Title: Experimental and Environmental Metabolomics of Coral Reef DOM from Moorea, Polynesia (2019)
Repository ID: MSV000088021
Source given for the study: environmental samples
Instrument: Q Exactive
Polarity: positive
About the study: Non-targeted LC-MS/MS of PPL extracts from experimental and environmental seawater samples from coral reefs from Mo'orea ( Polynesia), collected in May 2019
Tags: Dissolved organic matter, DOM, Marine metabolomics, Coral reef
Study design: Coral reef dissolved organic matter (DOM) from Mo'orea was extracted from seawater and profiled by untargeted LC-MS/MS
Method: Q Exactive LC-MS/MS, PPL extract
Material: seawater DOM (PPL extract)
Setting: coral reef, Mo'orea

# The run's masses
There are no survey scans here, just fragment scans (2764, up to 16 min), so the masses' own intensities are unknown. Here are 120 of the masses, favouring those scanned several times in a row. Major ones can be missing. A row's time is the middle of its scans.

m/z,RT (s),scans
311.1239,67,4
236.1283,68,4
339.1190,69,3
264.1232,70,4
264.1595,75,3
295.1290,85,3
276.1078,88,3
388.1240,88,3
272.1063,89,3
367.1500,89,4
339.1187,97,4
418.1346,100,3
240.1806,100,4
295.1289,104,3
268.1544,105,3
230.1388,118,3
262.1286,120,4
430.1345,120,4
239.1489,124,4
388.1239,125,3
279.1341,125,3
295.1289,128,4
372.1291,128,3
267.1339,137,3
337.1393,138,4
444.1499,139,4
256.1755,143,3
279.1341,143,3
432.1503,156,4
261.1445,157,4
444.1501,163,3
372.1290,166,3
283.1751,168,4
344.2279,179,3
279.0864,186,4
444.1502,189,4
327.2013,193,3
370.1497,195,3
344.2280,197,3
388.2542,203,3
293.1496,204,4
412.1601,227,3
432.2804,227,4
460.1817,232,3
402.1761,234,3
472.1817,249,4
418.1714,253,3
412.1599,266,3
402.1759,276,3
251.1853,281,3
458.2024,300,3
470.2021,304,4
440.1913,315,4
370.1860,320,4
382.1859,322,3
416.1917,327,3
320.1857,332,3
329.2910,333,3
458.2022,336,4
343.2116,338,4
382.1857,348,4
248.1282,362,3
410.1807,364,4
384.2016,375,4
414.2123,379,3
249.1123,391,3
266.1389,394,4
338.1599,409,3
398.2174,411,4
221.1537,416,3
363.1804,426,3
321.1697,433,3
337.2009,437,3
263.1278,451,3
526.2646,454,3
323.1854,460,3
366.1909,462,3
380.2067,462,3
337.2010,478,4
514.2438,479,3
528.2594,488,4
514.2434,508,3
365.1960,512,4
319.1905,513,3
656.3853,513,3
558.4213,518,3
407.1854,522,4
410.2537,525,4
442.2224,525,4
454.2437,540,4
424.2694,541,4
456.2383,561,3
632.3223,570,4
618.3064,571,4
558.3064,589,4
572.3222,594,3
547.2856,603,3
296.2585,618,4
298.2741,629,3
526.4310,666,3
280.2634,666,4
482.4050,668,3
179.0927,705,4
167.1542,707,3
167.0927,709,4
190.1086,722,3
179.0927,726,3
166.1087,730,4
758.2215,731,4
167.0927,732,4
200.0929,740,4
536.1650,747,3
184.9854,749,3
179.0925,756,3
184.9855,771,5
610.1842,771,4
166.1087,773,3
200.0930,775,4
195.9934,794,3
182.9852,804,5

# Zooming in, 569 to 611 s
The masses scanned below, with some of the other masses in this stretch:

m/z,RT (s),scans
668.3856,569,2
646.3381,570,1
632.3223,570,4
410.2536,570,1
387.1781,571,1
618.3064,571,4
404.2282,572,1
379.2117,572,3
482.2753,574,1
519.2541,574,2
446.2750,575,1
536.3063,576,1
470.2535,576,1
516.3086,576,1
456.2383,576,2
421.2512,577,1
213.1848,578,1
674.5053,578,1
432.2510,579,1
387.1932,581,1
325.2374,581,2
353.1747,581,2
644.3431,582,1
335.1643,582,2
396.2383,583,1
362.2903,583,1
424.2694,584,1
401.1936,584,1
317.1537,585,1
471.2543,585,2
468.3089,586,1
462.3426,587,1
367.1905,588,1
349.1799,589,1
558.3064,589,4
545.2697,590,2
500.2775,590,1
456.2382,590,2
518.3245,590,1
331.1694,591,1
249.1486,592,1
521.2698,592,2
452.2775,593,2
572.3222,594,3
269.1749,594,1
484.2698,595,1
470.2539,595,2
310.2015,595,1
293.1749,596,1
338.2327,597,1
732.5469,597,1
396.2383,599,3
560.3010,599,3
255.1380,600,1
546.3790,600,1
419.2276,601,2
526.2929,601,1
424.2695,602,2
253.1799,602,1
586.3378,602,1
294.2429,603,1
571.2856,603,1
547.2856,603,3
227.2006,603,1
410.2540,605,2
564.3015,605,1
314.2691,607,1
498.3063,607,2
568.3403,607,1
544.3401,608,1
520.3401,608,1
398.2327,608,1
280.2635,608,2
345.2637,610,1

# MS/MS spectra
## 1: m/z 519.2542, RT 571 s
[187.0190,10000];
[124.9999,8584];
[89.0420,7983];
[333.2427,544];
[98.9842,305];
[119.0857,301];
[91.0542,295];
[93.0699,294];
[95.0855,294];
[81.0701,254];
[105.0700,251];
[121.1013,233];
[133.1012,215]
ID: Tentative composition C25H44O7PS+. Confidence 0.58.
Fragment ions: m/z 89.0420 C4H9S+; m/z 124.9999 C2H6O4P+; m/z 187.0190 C4H12O4PS+; m/z 333.2427 C21H33O3+ loss of C4H11O4PS

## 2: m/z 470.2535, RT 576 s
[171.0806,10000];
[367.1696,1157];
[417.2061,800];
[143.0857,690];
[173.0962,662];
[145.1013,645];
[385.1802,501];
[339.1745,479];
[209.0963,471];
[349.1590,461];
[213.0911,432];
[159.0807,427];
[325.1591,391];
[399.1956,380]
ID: C27H36NO6+; most likely C27H32O6 as [M+NH4]+. No structure assigned. Confidence 0.98.
Fragment ions: m/z 143.0857 C11H11+; m/z 145.1013 C11H13+; m/z 159.0807 C11H11O+; m/z 171.0806 C12H11O+; m/z 173.0962 C12H13O+; m/z 209.0963 C15H13O+; m/z 213.0911 C14H13O2+; m/z 339.1745 C25H23O+; m/z 367.1696 C26H23O2+; m/z 385.1802 C26H25O3+; m/z 417.2061 C27H29O4+ loss of 2 H2O + NH3

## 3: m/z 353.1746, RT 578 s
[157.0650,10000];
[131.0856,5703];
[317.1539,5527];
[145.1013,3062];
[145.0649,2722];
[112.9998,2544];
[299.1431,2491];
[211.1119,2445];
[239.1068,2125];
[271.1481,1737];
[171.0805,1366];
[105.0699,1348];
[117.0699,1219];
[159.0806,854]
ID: Ion formula C22H25O4+; adduct and structure open. Confidence 0.99.
Fragment ions: m/z 105.0699 C8H9+; m/z 117.0699 C9H9+; m/z 131.0856 C10H11+; m/z 145.0649 C10H9O+; m/z 145.1013 C11H13+; m/z 157.0650 C11H9O+ loss of C11H16O3; m/z 159.0806 C11H11O+ loss of C11H14O3; m/z 171.0805 C12H11O+ loss of C10H14O3; m/z 211.1119 C15H15O+ loss of C7H10O3; m/z 239.1068 C16H15O2+ loss of C6H10O2; m/z 271.1481 C21H19+; m/z 299.1431 C22H19O+ loss of 3 H2O; m/z 317.1539 C22H21O2+ loss of 2 H2O

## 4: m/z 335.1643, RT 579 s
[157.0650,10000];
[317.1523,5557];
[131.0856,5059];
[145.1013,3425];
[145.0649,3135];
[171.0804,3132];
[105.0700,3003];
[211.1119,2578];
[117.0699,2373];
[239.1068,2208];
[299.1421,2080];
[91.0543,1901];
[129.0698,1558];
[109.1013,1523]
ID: C22H23O3+; most likely C22H22O3 as [M+H]+. No structure assigned. Confidence 0.86.
Fragment ions: m/z 91.0543 C7H7+; m/z 105.0700 C8H9+; m/z 109.1013 C8H13+; m/z 117.0699 C9H9+; m/z 129.0698 C10H9+; m/z 131.0856 C10H11+; m/z 145.0649 C10H9O+ loss of C12H14O2; m/z 145.1013 C11H13+ loss of C11H10O3; m/z 157.0650 C11H9O+ loss of C11H14O2; m/z 171.0804 C12H11O+ loss of C10H12O2; m/z 211.1119 C15H15O+ loss of C7H8O2; m/z 239.1068 C16H15O2+ loss of C6H8O

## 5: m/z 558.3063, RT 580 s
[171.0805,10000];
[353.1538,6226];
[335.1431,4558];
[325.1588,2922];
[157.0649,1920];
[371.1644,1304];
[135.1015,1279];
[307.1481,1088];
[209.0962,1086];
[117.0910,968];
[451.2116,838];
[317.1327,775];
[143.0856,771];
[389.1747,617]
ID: By mass alone: 143.0856 C11H11+, 135.1015 C6H15O3+, 117.0910 C6H13O2+.

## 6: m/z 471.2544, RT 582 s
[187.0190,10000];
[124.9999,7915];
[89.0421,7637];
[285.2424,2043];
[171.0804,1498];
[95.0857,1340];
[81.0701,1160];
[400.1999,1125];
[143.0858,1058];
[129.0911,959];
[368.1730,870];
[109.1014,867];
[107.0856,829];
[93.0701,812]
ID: By mass alone: 143.0858 C11H11+, 129.0911 C7H13O2+, 109.1014 C8H13+, 107.0856 C8H11+, 95.0857 C7H11+, 93.0701 C7H9+, 81.0701 C6H9+.

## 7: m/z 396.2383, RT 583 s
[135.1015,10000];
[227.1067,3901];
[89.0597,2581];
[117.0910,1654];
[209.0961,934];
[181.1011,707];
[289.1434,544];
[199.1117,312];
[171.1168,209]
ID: C21H34NO6+; most likely C21H30O6 as [M+NH4]+. No structure assigned. Confidence 0.83.
Fragment ions: m/z 117.0910 C6H13O2+; m/z 135.1015 C6H15O3+; m/z 181.1011 C14H13+; m/z 209.0961 C15H13O+

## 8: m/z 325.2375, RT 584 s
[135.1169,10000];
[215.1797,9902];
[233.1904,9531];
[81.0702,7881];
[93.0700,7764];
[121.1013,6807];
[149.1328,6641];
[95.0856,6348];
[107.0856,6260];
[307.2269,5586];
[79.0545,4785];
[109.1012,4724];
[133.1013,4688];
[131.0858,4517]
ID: Probably MG 16:3, C19H32O4, as [M+H]+. Confidence 0.87.
Fragment ions: m/z 79.0545 C6H7+; m/z 81.0702 C6H9+; m/z 93.0700 C7H9+; m/z 95.0856 C7H11+; m/z 107.0856 C8H11+; m/z 109.1012 C8H13+; m/z 121.1013 C9H13+; m/z 131.0858 C10H11+; m/z 133.1013 C10H13+ loss of C9H20O4; m/z 135.1169 C10H15+ loss of C9H18O4; m/z 149.1328 C11H17+ loss of C8H16O4; m/z 215.1797 C16H23+; m/z 233.1904 C16H25O+ loss of C3H8O3; m/z 307.2269 C19H31O3+ loss of H2O

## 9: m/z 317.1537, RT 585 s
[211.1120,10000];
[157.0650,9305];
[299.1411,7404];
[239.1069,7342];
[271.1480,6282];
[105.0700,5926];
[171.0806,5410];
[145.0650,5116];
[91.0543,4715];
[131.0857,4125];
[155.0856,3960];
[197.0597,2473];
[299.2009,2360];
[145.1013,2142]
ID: Elutes with scan 4, and the two masses fit one molecule, C22H22O3, as [M+H]+ there and [M+H-H2O]+ here. Going by this scan only: Mass differences fit CH2O2 to 271.1480, C6H6 to 239.1069. By mass alone: 155.0856 C12H11+, 145.1013 C11H13+, 131.0857 C10H11+, 105.0700 C8H9+, 91.0543 C7H7+. Often a marker: 91.0543 (benzyl or tropylium); isomers are possible.

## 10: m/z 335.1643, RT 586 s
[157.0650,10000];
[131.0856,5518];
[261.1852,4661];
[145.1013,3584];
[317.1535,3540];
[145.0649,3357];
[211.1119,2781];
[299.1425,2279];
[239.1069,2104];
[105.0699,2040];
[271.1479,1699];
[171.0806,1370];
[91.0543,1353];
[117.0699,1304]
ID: C22H23O3+; most likely C22H22O3 as [M+H]+. No structure assigned. Confidence 0.86.
Fragment ions: m/z 91.0543 C7H7+; m/z 105.0699 C8H9+; m/z 117.0699 C9H9+; m/z 131.0856 C10H11+; m/z 145.0649 C10H9O+ loss of C12H14O2; m/z 145.1013 C11H13+ loss of C11H10O3; m/z 157.0650 C11H9O+ loss of C11H14O2; m/z 171.0806 C12H11O+ loss of C10H12O2; m/z 211.1119 C15H15O+ loss of C7H8O2; m/z 239.1069 C16H15O2+ loss of C6H8O; m/z 271.1479 C21H19+ loss of CH2O2 + H2O; m/z 299.1425 C22H19O+ loss of 2 H2O; m/z 317.1535 C22H21O2+ loss of H2O

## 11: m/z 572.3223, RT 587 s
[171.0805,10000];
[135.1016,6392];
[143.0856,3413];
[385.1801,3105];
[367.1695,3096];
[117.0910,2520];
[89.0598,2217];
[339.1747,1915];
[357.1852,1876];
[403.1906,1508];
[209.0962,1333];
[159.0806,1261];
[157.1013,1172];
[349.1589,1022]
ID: Tentative composition C32H46NO8+. Confidence 0.75.
Fragment ions: m/z 117.0910 C6H13O2+; m/z 135.1016 C6H15O3+; m/z 143.0856 C11H11+; m/z 157.1013 C12H13+; m/z 159.0806 C11H11O+; m/z 171.0805 C12H11O+; m/z 209.0962 C15H13O+

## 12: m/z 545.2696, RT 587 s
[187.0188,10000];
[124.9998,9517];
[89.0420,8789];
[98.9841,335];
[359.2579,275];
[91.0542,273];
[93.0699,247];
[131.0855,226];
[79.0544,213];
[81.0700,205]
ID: Candidate ion formulas, none certain: C27H46O7PS+, score 0.12.

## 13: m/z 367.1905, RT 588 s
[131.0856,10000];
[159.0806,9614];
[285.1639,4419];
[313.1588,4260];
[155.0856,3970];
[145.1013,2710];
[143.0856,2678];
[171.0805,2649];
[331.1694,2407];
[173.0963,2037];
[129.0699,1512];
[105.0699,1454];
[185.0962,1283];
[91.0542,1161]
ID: Ion formula C23H27O4+; adduct and structure open. Confidence 0.99.
Fragment ions: m/z 91.0542 C7H7+; m/z 105.0699 C8H9+; m/z 129.0699 C10H9+; m/z 131.0856 C10H11+; m/z 143.0856 C11H11+; m/z 145.1013 C11H13+; m/z 155.0856 C12H11+; m/z 159.0806 C11H11O+; m/z 171.0805 C12H11O+ loss of C11H16O3; m/z 173.0963 C12H13O+ loss of C11H14O3; m/z 185.0962 C13H13O+ loss of C10H14O3; m/z 285.1639 C22H21+; m/z 313.1588 C23H21O+ loss of 3 H2O; m/z 331.1694 C23H23O2+ loss of 2 H2O

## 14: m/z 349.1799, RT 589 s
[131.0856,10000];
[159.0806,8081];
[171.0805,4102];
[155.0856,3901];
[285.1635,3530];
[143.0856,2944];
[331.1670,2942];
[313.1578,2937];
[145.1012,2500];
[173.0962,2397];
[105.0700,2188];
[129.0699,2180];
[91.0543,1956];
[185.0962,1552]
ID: Ion formula C23H25O3+; adduct and structure open. Confidence 1.00.
Fragment ions: m/z 91.0543 C7H7+; m/z 105.0700 C8H9+; m/z 129.0699 C10H9+; m/z 131.0856 C10H11+; m/z 143.0856 C11H11+; m/z 145.1012 C11H13+; m/z 155.0856 C12H11+ loss of C11H14O3; m/z 159.0806 C11H11O+ loss of C12H14O2; m/z 171.0805 C12H11O+ loss of C11H14O2; m/z 173.0962 C12H13O+ loss of C11H12O2; m/z 185.0962 C13H13O+ loss of C10H12O2; m/z 285.1635 C22H21+ loss of CH2O2 + H2O; m/z 313.1578 C23H21O+ loss of 2 H2O

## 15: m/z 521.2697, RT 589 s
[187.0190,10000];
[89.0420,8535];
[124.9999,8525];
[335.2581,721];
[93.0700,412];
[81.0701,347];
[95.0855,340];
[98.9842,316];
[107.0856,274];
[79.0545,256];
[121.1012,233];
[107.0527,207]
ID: Candidate ion formulas, none certain: C25H46O7PS+, score 0.09.

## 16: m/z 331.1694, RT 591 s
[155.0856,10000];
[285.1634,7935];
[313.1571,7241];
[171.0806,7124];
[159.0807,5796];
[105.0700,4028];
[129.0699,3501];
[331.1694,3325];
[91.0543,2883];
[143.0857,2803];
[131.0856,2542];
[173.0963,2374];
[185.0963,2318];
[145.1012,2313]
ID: Ion formula C23H23O2+; adduct and structure open. Another ion of the same compound would help confirm this. Confidence 0.95.
Fragment ions: m/z 91.0543 C7H7+; m/z 105.0700 C8H9+; m/z 129.0699 C10H9+; m/z 131.0856 C10H11+; m/z 143.0857 C11H11+ loss of C12H12O2; m/z 145.1012 C11H13+ loss of C12H10O2; m/z 155.0856 C12H11+ loss of C11H12O2; m/z 159.0807 C11H11O+ loss of C12H12O; m/z 171.0806 C12H11O+ loss of C11H12O; m/z 173.0963 C12H13O+ loss of C11H10O; m/z 185.0963 C13H13O+ loss of C10H10O; m/z 285.1634 C22H21+ loss of CH2O2; m/z 331.1694 C23H23O2+ (precursor)

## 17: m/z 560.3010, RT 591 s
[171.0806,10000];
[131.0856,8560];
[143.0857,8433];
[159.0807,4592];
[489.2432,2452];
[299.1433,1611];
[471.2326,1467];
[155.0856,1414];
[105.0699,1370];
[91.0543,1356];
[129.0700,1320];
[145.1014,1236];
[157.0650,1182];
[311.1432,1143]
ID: C34H42NO6+; most likely C34H38O6 as [M+NH4]+. No structure assigned. Confidence 0.82.
Fragment ions: m/z 91.0543 C7H7+; m/z 105.0699 C8H9+; m/z 129.0700 C10H9+; m/z 131.0856 C10H11+; m/z 143.0857 C11H11+; m/z 145.1014 C11H13+; m/z 155.0856 C12H11+; m/z 157.0650 C11H9O+; m/z 159.0807 C11H11O+; m/z 171.0806 C12H11O+; m/z 299.1433 C22H19O+; m/z 311.1432 C23H19O+; m/z 471.2326 C34H31O2+; m/z 489.2432 C34H33O3+

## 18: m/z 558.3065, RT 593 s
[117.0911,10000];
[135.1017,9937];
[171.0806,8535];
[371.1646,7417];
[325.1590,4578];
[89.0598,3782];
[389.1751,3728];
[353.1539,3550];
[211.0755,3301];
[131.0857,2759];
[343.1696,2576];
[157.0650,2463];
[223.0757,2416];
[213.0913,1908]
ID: By mass alone: 135.1017 C6H15O3+, 131.0857 C10H11+, 117.0911 C6H13O2+, 89.0598 C4H9O2+. Often a marker: 89.0598 (polyethylene glycol unit); isomers are possible.

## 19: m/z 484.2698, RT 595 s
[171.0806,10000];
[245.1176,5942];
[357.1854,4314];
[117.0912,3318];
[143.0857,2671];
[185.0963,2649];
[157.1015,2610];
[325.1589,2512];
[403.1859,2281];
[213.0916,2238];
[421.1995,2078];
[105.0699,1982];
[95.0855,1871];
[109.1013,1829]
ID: C28H38NO6+; most likely C28H34O6 as [M+NH4]+. No structure assigned. Confidence 0.93.
Fragment ions: m/z 95.0855 C7H11+; m/z 105.0699 C8H9+; m/z 109.1013 C8H13+; m/z 117.0912 C6H13O2+; m/z 143.0857 C11H11+; m/z 157.1015 C12H13+; m/z 171.0806 C12H11O+; m/z 185.0963 C13H13O+; m/z 213.0916 C14H13O2+; m/z 245.1176 C15H17O3+; m/z 357.1854 C25H25O2+

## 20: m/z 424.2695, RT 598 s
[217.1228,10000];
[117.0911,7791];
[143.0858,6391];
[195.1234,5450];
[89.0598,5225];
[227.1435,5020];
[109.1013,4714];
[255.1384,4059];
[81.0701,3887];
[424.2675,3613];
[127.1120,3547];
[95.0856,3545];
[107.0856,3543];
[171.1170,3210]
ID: Tentative composition C23H38NO6+. Confidence 0.80.
Fragment ions: m/z 81.0701 C6H9+; m/z 95.0856 C7H11+; m/z 107.0856 C8H11+; m/z 109.1013 C8H13+; m/z 117.0911 C6H13O2+; m/z 127.1120 C8H15O+; m/z 143.0858 C11H11+; m/z 171.1170 C13H15+; m/z 195.1234 C8H19O5+; m/z 217.1228 C14H17O2+; m/z 227.1435 C16H19O+; m/z 424.2675 C23H38NO6+ (precursor)

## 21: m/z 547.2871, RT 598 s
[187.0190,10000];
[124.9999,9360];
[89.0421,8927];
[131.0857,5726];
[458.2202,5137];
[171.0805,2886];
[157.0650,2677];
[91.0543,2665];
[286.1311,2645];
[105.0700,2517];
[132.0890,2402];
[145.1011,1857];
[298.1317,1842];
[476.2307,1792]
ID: Tentative composition C33H40NO6+. The selected precursor is its M+1 isotope peak.

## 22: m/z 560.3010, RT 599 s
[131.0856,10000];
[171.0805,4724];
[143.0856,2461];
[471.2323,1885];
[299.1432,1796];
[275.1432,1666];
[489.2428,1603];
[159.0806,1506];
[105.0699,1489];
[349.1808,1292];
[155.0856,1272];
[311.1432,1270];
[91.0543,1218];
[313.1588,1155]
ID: C34H42NO6+; most likely C34H38O6 as [M+NH4]+. No structure assigned. Confidence 0.83.
Fragment ions: m/z 91.0543 C7H7+; m/z 105.0699 C8H9+; m/z 131.0856 C10H11+; m/z 143.0856 C11H11+; m/z 155.0856 C12H11+; m/z 159.0806 C11H11O+; m/z 171.0805 C12H11O+; m/z 275.1432 C20H19O+; m/z 299.1432 C22H19O+; m/z 311.1432 C23H19O+; m/z 313.1588 C23H21O+; m/z 349.1808 C23H25O3+; m/z 471.2323 C34H31O2+; m/z 489.2428 C34H33O3+

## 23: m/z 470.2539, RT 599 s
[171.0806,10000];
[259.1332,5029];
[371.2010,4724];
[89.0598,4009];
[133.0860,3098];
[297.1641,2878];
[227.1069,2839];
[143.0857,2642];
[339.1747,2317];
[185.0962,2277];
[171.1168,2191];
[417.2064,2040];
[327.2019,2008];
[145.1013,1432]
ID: C27H36NO6+; most likely C27H32O6 as [M+NH4]+. No structure assigned. Confidence 0.99.
Fragment ions: m/z 143.0857 C11H11+; m/z 145.1013 C11H13+; m/z 171.0806 C12H11O+; m/z 171.1168 C13H15+; m/z 185.0962 C13H13O+; m/z 227.1069 C15H15O2+; m/z 259.1332 C16H19O3+; m/z 339.1747 C25H23O+; m/z 371.2010 C26H27O2+; m/z 417.2064 C27H29O4+ loss of 2 H2O + NH3

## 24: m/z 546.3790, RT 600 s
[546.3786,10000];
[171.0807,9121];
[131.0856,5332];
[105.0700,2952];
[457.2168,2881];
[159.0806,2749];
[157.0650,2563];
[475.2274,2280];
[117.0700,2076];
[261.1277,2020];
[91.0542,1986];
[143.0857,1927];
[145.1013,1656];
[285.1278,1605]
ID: Tentative composition C32H52NO6+. Confidence 0.55.
Fragment ions: m/z 91.0542 C7H7+; m/z 105.0700 C8H9+; m/z 117.0700 C9H9+; m/z 131.0856 C10H11+; m/z 143.0857 C11H11+; m/z 145.1013 C11H13+; m/z 157.0650 C11H9O+; m/z 159.0806 C11H11O+; m/z 171.0807 C12H11O+; m/z 261.1277 C19H17O+; m/z 285.1278 C21H17O+; m/z 546.3786 C32H52NO6+ (precursor)

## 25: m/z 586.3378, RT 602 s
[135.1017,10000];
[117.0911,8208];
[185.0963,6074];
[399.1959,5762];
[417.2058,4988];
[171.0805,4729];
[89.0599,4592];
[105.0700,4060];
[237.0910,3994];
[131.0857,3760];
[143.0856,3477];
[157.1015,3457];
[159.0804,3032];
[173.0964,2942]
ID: By mass alone: 157.1015 C12H13+, 143.0856 C11H11+, 135.1017 C6H15O3+, 131.0857 C10H11+, 117.0911 C6H13O2+, 105.0700 C8H9+, 89.0599 C4H9O2+. Often a marker: 89.0599 (polyethylene glycol unit); isomers are possible.

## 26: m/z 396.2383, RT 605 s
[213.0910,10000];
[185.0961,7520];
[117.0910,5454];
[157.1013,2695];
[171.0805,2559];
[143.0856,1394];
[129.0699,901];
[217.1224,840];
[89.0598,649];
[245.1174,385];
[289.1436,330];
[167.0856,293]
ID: C21H34NO6+; most likely C21H30O6 as [M+NH4]+. No structure assigned. Confidence 0.97.
Fragment ions: m/z 117.0910 C6H13O2+; m/z 129.0699 C10H9+; m/z 143.0856 C11H11+; m/z 157.1013 C12H13+; m/z 171.0805 C12H11O+; m/z 185.0961 C13H13O+; m/z 213.0910 C14H13O2+; m/z 217.1224 C14H17O2+ loss of C7H17NO4

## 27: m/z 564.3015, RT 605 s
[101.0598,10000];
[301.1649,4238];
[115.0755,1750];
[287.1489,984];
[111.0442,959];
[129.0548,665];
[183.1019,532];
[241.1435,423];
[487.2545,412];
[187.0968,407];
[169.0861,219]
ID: C26H46NO12+; most likely C26H42O12 as [M+NH4]+. No structure assigned. Confidence 0.95. Likely class: Carboxylic acids and derivatives.
Fragment ions: m/z 101.0598 C5H9O2+; m/z 111.0442 C6H7O2+; m/z 115.0755 C6H11O2+; m/z 129.0548 C6H9O3+; m/z 183.1019 C10H15O3+; m/z 187.0968 C9H15O4+; m/z 241.1435 C13H21O4+; m/z 287.1489 C14H23O6+; m/z 301.1649 C15H25O6+; m/z 487.2545 C24H39O10+ loss of C2H7NO2

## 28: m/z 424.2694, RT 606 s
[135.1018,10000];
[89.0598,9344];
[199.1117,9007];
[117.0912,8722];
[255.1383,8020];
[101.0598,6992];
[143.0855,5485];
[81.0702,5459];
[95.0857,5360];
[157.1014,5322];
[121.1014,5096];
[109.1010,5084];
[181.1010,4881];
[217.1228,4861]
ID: C23H38NO6+; most likely C23H34O6 as [M+NH4]+. No structure assigned. Confidence 0.90.
Fragment ions: m/z 81.0702 C6H9+; m/z 95.0857 C7H11+; m/z 101.0598 C5H9O2+; m/z 109.1010 C8H13+; m/z 117.0912 C6H13O2+; m/z 121.1014 C9H13+; m/z 135.1018 C6H15O3+; m/z 143.0855 C11H11+; m/z 157.1014 C12H13+; m/z 181.1010 C14H13+; m/z 199.1117 C14H15O+; m/z 217.1228 C14H17O2+

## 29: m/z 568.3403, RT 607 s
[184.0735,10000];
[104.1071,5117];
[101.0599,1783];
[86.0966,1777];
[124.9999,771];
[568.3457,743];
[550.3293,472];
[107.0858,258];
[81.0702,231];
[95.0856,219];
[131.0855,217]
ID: LPC 22:6, C30H50NO7P, [M+H]+; lysophosphatidylcholine by its class-specific fragments.
Fragment ions: m/z 86.0966 C5H12N+; m/z 101.0599 C5H9O2+; m/z 104.1071 C5H14NO+; m/z 124.9999 C2H6O4P+; m/z 184.0735 C5H15NO4P+; m/z 550.3293 C30H49NO6P+ loss of H2O; m/z 568.3457 C30H51NO7P+ (precursor)

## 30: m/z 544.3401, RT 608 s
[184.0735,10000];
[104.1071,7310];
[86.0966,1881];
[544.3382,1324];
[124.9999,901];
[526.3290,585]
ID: Lipid: LPC 20:4 (C28H50NO7P, [M+H]+).
Fragment ions: m/z 86.0966 C5H12N+; m/z 104.1071 C5H14NO+; m/z 124.9999 C2H6O4P+; m/z 184.0735 C5H15NO4P+; m/z 526.3290 C28H49NO6P+ loss of H2O; m/z 544.3382 C28H51NO7P+ (precursor)

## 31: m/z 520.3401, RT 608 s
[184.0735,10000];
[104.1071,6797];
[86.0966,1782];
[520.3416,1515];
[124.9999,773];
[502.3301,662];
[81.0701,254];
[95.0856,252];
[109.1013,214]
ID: lysophosphatidylcholine; LPC 18:2; C26H50NO7P; [M+H]+.
Fragment ions: m/z 86.0966 C5H12N+; m/z 104.1071 C5H14NO+; m/z 124.9999 C2H6O4P+; m/z 184.0735 C5H15NO4P+; m/z 502.3301 C26H49NO6P+ loss of H2O; m/z 520.3416 C26H51NO7P+ (precursor)

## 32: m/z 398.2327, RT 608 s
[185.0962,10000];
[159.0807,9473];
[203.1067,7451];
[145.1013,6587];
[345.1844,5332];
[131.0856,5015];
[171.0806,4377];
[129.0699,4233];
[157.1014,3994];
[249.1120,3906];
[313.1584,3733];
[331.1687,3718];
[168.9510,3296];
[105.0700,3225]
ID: C24H32NO4+; most likely C24H28O4 as [M+NH4]+. No structure assigned. Confidence 0.94.
Fragment ions: m/z 105.0700 C8H9+; m/z 129.0699 C10H9+; m/z 131.0856 C10H11+; m/z 145.1013 C11H13+; m/z 157.1014 C12H13+; m/z 159.0807 C11H11O+; m/z 171.0806 C12H11O+; m/z 185.0962 C13H13O+; m/z 203.1067 C13H15O2+ loss of C11H17NO2; m/z 249.1120 C14H17O4+ loss of C10H15N; m/z 313.1584 C23H21O+; m/z 331.1687 C23H23O2+; m/z 345.1844 C24H25O2+ loss of 2 H2O + NH3

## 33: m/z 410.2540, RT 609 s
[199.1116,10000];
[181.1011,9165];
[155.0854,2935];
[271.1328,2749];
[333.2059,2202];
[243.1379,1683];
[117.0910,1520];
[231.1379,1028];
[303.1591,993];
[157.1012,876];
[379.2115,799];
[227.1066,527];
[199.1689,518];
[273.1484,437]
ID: C22H36NO6+; most likely C22H32O6 as [M+NH4]+. No structure assigned. Confidence 0.90.
Fragment ions: m/z 117.0910 C6H13O2+; m/z 155.0854 C12H11+; m/z 157.1012 C12H13+; m/z 181.1011 C14H13+; m/z 199.1116 C14H15O+; m/z 199.1689 C12H23O2+; m/z 231.1379 C15H19O2+ loss of C7H17NO4; m/z 333.2059 C20H29O4+ loss of C2H7NO2; m/z 379.2115 C21H31O6+ loss of CH5N

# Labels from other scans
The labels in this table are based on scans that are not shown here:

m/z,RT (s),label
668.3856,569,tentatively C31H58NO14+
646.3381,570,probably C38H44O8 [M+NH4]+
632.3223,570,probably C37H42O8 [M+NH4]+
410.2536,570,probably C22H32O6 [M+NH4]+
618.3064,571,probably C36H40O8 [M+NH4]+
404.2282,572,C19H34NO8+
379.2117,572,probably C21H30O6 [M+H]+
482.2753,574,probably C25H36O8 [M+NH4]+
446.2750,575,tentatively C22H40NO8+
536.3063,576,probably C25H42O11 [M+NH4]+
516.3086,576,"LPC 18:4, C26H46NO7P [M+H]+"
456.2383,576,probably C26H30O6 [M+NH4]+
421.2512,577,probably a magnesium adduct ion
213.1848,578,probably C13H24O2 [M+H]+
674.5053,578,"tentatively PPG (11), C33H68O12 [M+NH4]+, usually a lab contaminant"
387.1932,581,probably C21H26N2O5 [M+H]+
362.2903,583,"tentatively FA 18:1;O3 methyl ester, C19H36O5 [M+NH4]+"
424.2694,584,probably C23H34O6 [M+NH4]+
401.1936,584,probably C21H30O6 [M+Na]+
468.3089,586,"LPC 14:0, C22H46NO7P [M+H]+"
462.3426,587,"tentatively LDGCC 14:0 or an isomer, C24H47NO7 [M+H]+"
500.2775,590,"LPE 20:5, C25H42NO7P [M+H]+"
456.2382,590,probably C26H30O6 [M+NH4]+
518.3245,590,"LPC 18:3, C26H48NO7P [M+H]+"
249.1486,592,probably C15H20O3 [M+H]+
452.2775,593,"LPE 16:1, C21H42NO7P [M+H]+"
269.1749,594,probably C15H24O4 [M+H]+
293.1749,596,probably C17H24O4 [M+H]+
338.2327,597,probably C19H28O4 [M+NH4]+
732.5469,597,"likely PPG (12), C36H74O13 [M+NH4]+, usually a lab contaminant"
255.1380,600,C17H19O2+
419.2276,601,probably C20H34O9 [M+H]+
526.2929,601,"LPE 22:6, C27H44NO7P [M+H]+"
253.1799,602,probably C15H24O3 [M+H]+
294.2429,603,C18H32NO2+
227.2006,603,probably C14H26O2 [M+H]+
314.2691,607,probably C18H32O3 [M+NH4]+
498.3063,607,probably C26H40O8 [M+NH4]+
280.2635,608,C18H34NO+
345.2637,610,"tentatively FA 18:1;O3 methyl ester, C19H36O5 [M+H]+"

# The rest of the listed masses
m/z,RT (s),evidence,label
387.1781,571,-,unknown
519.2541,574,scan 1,tentatively C25H44O7PS+
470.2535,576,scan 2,probably C27H32O6 [M+NH4]+
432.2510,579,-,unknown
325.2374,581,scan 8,"likely MG 16:3, C19H32O4 [M+H]+"
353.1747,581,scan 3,C22H25O4+
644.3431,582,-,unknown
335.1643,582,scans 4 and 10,probably C22H22O3 [M+H]+
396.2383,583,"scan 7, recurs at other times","probably C21H30O6 [M+NH4]+ (perhaps background, or a peak's tail)"
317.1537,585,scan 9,unknown
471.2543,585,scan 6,unknown
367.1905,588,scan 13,C23H27O4+
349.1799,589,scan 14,C23H25O3+
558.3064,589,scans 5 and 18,unknown
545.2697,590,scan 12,unknown
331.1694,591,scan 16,probably C23H23O2+
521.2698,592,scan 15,unknown
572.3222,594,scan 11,tentatively C32H46NO8+
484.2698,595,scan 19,probably C28H34O6 [M+NH4]+
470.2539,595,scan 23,probably C27H32O6 [M+NH4]+
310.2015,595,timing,probably [M+NH4]+ of the molecule that gives 293.1749 (C17H24O4)
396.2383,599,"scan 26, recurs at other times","probably C21H30O6 [M+NH4]+ (perhaps background, or a peak's tail)"
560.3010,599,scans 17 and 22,probably C34H38O6 [M+NH4]+
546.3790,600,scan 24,tentatively C32H52NO6+
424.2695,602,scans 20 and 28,probably C23H34O6 [M+NH4]+
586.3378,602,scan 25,unknown
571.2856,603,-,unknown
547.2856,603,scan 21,perhaps an isotope peak of C33H40NO6+
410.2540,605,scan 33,probably C22H32O6 [M+NH4]+
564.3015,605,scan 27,probably C26H42O12 [M+NH4]+
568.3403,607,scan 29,"LPC 22:6, C30H50NO7P [M+H]+"
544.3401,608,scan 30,"LPC 20:4, C28H50NO7P [M+H]+"
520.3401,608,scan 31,"LPC 18:2, C26H50NO7P [M+H]+"
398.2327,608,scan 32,probably C24H28O4 [M+NH4]+

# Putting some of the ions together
- At 596 s, 2 masses probably come from one molecule, C17H24O4: 293.1749 [M+H]+ and 310.2015 [M+NH4]+.